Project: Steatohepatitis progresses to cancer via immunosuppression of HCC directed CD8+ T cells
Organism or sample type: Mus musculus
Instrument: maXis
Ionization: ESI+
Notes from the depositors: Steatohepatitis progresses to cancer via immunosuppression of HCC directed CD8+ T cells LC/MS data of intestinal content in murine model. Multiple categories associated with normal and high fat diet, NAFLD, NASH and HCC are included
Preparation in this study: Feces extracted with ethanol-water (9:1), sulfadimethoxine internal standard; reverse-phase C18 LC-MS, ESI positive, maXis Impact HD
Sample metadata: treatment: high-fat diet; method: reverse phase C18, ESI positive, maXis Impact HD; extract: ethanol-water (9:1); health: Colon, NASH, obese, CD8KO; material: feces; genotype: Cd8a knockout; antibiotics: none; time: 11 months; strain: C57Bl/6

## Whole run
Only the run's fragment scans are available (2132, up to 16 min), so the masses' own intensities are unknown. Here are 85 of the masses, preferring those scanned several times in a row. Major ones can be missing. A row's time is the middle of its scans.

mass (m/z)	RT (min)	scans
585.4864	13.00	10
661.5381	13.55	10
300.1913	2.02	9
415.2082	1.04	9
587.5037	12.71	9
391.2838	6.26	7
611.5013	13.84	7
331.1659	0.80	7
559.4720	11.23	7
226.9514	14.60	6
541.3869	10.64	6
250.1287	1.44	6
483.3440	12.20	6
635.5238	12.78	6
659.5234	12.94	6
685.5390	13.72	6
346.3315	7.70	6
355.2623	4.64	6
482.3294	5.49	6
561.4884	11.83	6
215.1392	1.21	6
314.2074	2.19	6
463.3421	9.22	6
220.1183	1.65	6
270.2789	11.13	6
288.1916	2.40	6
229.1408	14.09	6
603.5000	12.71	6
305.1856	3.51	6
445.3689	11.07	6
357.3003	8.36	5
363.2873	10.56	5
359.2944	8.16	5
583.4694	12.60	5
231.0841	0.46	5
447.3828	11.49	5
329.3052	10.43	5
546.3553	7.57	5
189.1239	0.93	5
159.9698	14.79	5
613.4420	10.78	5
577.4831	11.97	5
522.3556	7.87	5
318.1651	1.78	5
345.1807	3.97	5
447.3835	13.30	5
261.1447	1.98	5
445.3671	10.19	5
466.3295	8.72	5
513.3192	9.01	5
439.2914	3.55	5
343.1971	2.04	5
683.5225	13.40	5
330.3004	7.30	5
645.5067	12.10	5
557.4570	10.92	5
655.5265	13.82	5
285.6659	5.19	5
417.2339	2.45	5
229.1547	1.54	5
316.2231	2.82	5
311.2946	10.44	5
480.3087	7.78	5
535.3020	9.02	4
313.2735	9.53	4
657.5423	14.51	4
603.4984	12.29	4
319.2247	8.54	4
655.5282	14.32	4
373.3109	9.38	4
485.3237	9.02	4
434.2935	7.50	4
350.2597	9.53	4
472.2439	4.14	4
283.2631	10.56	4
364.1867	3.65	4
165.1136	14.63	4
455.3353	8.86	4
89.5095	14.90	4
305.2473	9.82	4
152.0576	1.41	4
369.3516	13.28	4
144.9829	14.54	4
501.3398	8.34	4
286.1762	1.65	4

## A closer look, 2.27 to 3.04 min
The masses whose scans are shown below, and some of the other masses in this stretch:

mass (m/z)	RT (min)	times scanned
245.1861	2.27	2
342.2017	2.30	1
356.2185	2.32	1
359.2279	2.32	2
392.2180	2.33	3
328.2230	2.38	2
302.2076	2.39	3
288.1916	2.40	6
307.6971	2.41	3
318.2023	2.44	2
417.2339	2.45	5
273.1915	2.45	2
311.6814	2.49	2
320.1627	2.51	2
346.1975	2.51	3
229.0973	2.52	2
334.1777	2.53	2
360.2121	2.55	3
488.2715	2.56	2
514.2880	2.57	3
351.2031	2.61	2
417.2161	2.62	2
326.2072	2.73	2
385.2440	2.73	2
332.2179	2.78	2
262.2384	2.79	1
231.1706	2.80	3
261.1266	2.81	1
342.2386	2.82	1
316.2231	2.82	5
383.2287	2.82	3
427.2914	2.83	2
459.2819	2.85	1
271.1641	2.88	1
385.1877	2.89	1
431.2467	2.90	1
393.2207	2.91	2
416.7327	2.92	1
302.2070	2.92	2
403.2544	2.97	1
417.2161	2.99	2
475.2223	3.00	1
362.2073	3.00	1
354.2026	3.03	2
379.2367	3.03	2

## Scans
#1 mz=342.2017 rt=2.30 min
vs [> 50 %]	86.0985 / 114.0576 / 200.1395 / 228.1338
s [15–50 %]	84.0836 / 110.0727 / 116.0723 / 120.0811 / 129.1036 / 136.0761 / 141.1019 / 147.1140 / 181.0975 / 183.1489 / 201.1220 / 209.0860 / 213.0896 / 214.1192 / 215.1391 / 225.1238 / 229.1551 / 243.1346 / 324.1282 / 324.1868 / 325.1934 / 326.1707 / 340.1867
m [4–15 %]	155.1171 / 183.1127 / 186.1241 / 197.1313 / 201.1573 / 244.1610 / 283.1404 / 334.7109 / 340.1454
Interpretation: Best ion formula, uncertain: C16H28N3O5+. This ion alone may not settle the call.

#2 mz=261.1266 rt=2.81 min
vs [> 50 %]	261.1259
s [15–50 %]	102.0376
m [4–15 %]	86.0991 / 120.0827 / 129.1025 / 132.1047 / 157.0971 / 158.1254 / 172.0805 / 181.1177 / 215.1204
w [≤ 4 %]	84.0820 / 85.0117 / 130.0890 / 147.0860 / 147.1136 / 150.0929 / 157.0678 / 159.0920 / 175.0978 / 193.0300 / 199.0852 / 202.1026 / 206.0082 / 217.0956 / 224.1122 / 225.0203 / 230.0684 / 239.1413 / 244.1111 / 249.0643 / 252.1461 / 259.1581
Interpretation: Fragments with one fitting formula: 150.0929 C9H12NO+, 147.1136 C6H15N2O2+, 84.0820 C5H10N+. Commonly read as 84.0820 (lysine or pipecolate immonium), though other structures fit.

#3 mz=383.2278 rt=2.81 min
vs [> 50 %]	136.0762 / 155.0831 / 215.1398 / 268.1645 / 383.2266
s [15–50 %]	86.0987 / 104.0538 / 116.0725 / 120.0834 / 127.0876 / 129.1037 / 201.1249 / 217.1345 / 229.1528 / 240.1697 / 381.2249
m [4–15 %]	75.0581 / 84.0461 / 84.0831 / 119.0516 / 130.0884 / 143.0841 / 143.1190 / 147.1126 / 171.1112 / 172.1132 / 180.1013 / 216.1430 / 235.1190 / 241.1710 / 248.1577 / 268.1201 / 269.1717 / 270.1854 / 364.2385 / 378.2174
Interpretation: Fragments with one fitting formula: 172.1132 C12H14N+, 143.1190 C7H15N2O+, 136.0762 C8H10NO+, 127.0876 C6H11N2O+. Commonly read as 136.0762 (tyrosine immonium), though other structures fit.

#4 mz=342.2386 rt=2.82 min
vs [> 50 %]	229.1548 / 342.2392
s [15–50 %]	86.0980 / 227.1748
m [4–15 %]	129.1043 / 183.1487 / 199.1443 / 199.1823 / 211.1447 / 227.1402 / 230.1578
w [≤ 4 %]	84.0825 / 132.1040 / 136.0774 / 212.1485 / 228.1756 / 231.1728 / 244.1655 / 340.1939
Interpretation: Likely formula C17H31N3O4 ([M+H]+, ion C17H32N3O4+). A better scan would help confirm this.
Possible structures for C17H31N3O4 [M+H]+ (probability):
- diprotin A, CCC(C)C(N)C(=O)N1CCCC1C(=O)NC(C(=O)O)C(C)CC (19%)
- Leu-Pro-Leu, CC(C)CC(N)C(=O)N1CCCC1C(=O)NC(CC(C)C)C(=O)O (5%)
- Leu-Pro-Ile, CCC(C)C(NC(=O)C1CCCN1C(=O)C(N)CC(C)C)C(=O)O (4%)
- Ile-Pro-Leu, CCC(C)C(N)C(=O)N1CCCC1C(=O)NC(CC(C)C)C(=O)O (3%)
- none of these (69%)
Annotated peaks:
- 199.1443: C10H19N2O2+ loss of C7H13NO2
- 199.1823: C11H23N2O+ loss of C6H9NO3
- 211.1447: C11H19N2O2+ loss of C6H13NO2
- 227.1402: C11H19N2O3+ loss of C6H13NO
- 229.1548: C11H21N2O3+ loss of C6H11NO
- 342.2392: C17H32N3O4+ precursor

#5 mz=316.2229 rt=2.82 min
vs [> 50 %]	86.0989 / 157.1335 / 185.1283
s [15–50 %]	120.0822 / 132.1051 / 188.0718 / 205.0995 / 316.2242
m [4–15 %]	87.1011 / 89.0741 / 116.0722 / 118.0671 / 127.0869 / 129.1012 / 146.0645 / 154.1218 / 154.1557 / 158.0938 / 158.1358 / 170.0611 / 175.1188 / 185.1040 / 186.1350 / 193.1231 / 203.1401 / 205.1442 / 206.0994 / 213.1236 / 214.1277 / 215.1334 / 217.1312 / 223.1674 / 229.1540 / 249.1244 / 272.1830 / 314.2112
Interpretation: The ion is C15H30N3O4+. A better scan would help confirm this.

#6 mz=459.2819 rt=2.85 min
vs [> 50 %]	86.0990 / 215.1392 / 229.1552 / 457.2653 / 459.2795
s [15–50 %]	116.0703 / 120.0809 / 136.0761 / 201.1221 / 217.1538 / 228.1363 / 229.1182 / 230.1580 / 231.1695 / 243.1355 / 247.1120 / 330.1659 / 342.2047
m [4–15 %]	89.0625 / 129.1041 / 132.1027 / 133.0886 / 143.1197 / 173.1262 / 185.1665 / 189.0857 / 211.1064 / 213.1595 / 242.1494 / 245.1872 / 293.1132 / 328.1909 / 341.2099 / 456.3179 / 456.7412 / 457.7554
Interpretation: Fragments with one fitting formula: 132.1027 C6H14NO2+, 120.0809 C8H10N+. Commonly read as 120.0809 (phenylalanine immonium), though other structures fit.

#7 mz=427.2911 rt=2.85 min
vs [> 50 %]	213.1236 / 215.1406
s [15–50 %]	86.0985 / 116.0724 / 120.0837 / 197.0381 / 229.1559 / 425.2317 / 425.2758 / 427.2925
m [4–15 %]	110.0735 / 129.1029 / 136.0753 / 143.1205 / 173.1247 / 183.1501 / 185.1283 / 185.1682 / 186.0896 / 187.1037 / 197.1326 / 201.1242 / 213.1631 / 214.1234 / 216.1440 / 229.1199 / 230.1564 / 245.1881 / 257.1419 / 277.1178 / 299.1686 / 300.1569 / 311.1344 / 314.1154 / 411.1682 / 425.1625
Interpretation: Likely formula C21H38N4O5 ([M+H]+, ion C21H39N4O5+). A better scan would help confirm this.
Annotated peaks:
- 129.1029: C6H13N2O+
- 136.0753: C6H8N4+•
- 183.1501: C10H19N2O+
- 197.1326: C15H17+
- 201.1242: C9H17N2O3+
- 213.1236: C10H17N2O3+
- 214.1234: C14H16NO+
- 215.1406: C10H19N2O3+
- 229.1199: C10H17N2O4+ loss of C11H22N2O
- 229.1559: C11H21N2O3+ loss of C10H18N2O2
- 245.1881: C12H25N2O3+ loss of C9H14N2O2
- 300.1569: C13H22N3O5+ loss of C8H17N
- 427.2925: C21H39N4O5+ precursor

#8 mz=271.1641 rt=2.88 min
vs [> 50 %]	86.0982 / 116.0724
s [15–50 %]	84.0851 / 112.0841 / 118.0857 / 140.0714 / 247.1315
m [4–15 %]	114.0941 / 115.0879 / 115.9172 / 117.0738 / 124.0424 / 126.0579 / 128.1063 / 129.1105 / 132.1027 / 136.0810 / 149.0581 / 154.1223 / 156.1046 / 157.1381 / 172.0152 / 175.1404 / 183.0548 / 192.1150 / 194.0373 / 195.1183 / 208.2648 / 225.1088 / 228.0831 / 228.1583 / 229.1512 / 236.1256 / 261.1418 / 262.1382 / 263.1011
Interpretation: Best ion formula, uncertain: C13H23N2O4+. A better scan would help confirm this. Some main peaks are unassigned, so the spectrum may be mixed.

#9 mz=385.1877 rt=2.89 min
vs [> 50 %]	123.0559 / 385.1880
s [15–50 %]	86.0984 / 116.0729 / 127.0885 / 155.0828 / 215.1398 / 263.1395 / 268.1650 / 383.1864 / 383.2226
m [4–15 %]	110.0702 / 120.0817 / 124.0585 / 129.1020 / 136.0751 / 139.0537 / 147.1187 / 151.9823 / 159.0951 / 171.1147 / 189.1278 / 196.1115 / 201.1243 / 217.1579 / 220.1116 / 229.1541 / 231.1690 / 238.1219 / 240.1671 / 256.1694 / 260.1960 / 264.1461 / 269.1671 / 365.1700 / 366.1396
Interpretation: Fragments with one fitting formula: 123.0559 C6H7N2O+, 120.0817 C8H10N+. Commonly read as 120.0817 (phenylalanine immonium), though other structures fit.

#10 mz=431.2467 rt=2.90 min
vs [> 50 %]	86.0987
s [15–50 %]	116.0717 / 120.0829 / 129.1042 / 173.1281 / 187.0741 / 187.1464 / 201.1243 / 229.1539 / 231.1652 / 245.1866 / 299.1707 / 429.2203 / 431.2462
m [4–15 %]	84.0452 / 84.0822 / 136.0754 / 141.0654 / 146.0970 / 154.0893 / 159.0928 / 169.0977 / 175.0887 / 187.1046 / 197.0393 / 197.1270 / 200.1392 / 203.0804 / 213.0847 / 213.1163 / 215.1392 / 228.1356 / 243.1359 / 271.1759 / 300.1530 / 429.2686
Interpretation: Fragments with one fitting formula: 159.0928 C10H11N2+, 146.0970 C10H12N+, 116.0717 C5H10NO2+, 84.0452 C4H6NO+.

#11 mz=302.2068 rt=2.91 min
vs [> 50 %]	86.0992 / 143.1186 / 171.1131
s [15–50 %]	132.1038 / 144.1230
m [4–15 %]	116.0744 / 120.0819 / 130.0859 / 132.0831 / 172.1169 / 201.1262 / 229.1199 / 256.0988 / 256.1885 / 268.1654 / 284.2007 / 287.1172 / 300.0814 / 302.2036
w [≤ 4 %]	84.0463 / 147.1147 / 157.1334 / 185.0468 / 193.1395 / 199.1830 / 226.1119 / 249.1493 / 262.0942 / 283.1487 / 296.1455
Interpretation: Likely formula C14H27N3O4 ([M+H]+, ion C14H28N3O4+). A better scan would help confirm this.
Possible structures for C14H27N3O4 [M+H]+ (probability):
- Gly-Leu-Ile, CCC(C)C(NC(=O)C(CC(C)C)NC(=O)CN)C(=O)O (11%)
- Gly-Ile-Ile, CCC(C)C(NC(=O)C(NC(=O)CN)C(C)CC)C(=O)O (7%)
- Gly-Ile-Leu, CCC(C)C(NC(=O)CN)C(=O)NC(CC(C)C)C(=O)O (7%)
- Ala-Val-Leu, CC(C)CC(NC(=O)C(NC(=O)C(C)N)C(C)C)C(=O)O (4%)
- none of these (71%)
Annotated peaks:
- 120.0819: C8H10N+
- 130.0859: C6H12NO2+ loss of C8H16N2O2
- 143.1186: C7H15N2O+ loss of C7H13NO3
- 171.1131: C8H15N2O2+ loss of C6H13NO2
- 229.1199: C10H17N2O4+ loss of C4H11N

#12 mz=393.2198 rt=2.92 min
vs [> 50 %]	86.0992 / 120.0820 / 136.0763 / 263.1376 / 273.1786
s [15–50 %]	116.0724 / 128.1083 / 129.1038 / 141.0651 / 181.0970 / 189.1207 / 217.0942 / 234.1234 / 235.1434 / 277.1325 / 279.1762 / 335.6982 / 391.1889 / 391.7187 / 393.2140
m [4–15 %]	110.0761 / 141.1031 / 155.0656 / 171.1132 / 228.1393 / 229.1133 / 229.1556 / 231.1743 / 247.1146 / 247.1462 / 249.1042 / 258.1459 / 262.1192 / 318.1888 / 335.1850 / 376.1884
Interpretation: Mass differences fit C2H5NO2 to 318.1888. Fragments with one fitting formula: 141.1031 C7H13N2O+, 136.0763 C8H10NO+, 128.1083 C7H14NO+, 120.0820 C8H10N+. Commonly read as 136.0763 (tyrosine immonium), 120.0820 (phenylalanine immonium), though other structures fit.

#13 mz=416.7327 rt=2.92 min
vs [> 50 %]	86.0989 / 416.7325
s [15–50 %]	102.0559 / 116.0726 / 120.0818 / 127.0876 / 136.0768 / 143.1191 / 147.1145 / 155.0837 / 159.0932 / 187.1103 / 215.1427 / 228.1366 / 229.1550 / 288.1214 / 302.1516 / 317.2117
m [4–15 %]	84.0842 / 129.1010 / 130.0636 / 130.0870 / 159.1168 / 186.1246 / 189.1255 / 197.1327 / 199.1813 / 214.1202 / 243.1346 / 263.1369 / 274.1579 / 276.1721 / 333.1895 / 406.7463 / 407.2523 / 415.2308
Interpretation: Fragments with one fitting formula: 159.1168 C12H15+, 143.1191 C7H15N2O+, 136.0768 C8H10NO+, 130.0870 C6H12NO2+, 127.0876 C6H11N2O+, 120.0818 C8H10N+, 102.0559 C4H8NO2+. Commonly read as 136.0768 (tyrosine immonium), 120.0818 (phenylalanine immonium), though other structures fit.

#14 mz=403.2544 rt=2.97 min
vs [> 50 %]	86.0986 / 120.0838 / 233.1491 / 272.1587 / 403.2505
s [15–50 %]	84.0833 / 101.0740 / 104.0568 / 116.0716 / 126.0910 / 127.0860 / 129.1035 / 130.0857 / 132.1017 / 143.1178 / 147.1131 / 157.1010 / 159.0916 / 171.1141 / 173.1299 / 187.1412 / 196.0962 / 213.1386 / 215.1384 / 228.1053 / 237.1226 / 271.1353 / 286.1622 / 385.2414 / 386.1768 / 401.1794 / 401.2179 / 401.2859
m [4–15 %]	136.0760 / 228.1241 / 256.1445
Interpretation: Fragments with one fitting formula: 159.0916 C10H11N2+, 147.1131 C6H15N2O2+, 129.1035 C6H13N2O+, 116.0716 C5H10NO2+. Commonly read as 159.0916 (tryptophan immonium), though other structures fit.

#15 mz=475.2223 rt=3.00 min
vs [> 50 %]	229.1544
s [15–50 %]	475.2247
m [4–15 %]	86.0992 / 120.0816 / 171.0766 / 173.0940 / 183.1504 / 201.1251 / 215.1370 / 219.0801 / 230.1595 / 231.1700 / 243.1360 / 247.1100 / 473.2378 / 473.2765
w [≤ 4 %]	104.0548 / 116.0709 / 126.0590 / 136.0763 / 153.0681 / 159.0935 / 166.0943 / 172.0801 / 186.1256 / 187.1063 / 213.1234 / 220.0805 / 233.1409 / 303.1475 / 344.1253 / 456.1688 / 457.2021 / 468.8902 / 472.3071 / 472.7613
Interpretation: The ion is C20H35N4O7S+. A better scan would help confirm this.

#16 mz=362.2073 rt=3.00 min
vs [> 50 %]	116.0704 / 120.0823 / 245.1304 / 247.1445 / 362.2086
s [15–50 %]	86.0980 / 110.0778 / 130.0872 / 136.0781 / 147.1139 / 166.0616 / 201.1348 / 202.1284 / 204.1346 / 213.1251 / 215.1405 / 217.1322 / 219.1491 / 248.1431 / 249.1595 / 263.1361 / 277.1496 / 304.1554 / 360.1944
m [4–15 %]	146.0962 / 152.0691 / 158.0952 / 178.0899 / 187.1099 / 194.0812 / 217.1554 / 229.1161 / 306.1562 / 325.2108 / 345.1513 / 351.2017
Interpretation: Best ion formula, uncertain: C19H28N3O4+.
Possible structures for C19H27N3O4 [M+H]+ (probability):
- Phe-Val-Pro, CC(C)C(NC(=O)C(N)Cc1ccccc1)C(=O)N1CCCC1C(=O)O (8%)
- Val-Phe-Pro, CC(C)C(N)C(=O)NC(Cc1ccccc1)C(=O)N1CCCC1C(=O)O (8%)
- Phe-Pro-Val, CC(C)C(NC(=O)C1CCCN1C(=O)C(N)Cc1ccccc1)C(=O)O (6%)
- CCCC(N)C(=O)NC(Cc1ccccc1)C(=O)N1CCCC1C(=O)O (in silico) (5%)
- none of these (73%)
Annotated peaks:
- 116.0704: C5H10NO2+
- 120.0823: C8H10N+
- 130.0872: C6H12NO2+
- 146.0962: C10H12N+
- 147.1139: C6H15N2O2+
- 166.0616: C7H8N3O2+ loss of C12H20O2
- 194.0812: C10H12NO3+ loss of C9H16N2O
- 204.1346: C8H18N3O3+ loss of C11H10O
- 213.1251: C10H17N2O3+ loss of C9H11NO
- 215.1405: C10H19N2O3+ loss of C9H9NO
- 217.1554: C10H21N2O3+ loss of C9H7NO
- 245.1304: C14H17N2O2+ loss of C5H11NO2
- 247.1445: C14H19N2O2+ loss of C5H9NO2
- 248.1431: C15H20O3+•
- 304.1554: C17H22NO4+ loss of C2H6N2
- 362.2086: C19H28N3O4+ precursor

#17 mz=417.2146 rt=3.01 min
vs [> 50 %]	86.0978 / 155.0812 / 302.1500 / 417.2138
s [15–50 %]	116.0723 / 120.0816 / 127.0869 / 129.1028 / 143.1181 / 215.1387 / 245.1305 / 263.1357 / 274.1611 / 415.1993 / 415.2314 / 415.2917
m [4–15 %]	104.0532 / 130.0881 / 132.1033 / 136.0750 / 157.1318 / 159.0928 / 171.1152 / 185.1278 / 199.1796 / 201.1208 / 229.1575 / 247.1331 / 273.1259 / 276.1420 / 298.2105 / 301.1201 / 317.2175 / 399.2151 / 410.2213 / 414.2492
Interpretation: Likely formula C21H28N4O5 ([M+H]+, ion C21H29N4O5+). Class: Polypeptides. A better scan would help confirm this.
Possible structures for C21H28N4O5 [M+H]+ (probability):
- NCC(=O)N1CCCC1C(=O)NC(Cc1ccccc1)C(=O)N1CCCC1C(=O)O (in silico) (13%)
- none of these (87%)
Annotated peaks:
- 86.0978: C5H12N+
- 120.0816: C8H10N+
- 127.0869: C6H11N2O+
- 129.1028: C6H13N2O+
- 132.1033: C6H14NO2+
- 136.0750: C6H8N4+•
- 143.1181: C7H15N2O+
- 159.0928: C10H11N2+
- 229.1575: C14H19N3+•
- 245.1305: C14H17N2O2+ loss of C7H12N2O3
- 263.1357: C9H19N4O5+ loss of C12H10
- 273.1259: C15H17N2O3+ loss of C6H12N2O2
- 274.1611: C20H20N+
- 301.1201: C16H17N2O4+ loss of C5H12N2O
- 302.1500: C16H20N3O3+ loss of C5H9NO2
- 417.2138: C21H29N4O5+ precursor

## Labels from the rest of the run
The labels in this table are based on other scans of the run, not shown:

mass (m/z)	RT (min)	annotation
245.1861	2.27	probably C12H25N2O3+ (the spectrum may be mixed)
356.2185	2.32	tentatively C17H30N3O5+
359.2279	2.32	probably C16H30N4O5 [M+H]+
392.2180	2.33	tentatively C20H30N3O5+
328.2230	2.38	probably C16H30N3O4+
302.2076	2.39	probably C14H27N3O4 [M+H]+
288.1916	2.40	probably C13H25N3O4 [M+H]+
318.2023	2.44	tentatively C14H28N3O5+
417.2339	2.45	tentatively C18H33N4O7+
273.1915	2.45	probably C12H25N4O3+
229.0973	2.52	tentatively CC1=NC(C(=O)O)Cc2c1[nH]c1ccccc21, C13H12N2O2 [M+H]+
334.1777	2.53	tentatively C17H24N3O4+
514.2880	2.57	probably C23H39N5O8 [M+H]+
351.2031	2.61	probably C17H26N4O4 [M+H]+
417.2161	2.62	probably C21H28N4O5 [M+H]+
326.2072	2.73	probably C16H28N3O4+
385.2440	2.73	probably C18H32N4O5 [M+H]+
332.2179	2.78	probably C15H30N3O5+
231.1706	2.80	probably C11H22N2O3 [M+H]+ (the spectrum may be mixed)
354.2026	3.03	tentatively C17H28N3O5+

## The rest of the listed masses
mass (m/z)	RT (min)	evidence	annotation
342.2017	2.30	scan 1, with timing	probably [M+H-NH3]+ of the molecule that gives 359.2279 (C16H30N4O5)
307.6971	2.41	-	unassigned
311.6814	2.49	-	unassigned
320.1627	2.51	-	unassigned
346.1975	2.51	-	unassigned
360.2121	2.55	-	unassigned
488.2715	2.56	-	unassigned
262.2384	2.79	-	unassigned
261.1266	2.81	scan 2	unassigned
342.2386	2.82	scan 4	probably C17H31N3O4 [M+H]+
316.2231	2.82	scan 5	probably C15H30N3O4+
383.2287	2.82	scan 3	unassigned
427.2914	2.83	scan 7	probably C21H38N4O5 [M+H]+
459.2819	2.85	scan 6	unassigned
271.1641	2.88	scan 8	tentatively C13H23N2O4+ (the spectrum may be mixed)
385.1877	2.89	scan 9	unassigned
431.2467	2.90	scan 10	unassigned
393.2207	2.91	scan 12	unassigned
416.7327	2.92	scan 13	unassigned
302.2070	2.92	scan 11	probably C14H27N3O4 [M+H]+
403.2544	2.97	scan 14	unassigned
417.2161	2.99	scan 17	probably C21H28N4O5 [M+H]+
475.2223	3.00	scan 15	probably C20H35N4O7S+
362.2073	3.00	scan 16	tentatively C19H28N3O4+
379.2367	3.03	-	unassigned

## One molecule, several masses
- At 2.32 min, 2 masses probably come from one molecule, C16H30N4O5: 359.2279 [M+H]+ and 342.2017 [M+H-NH3]+.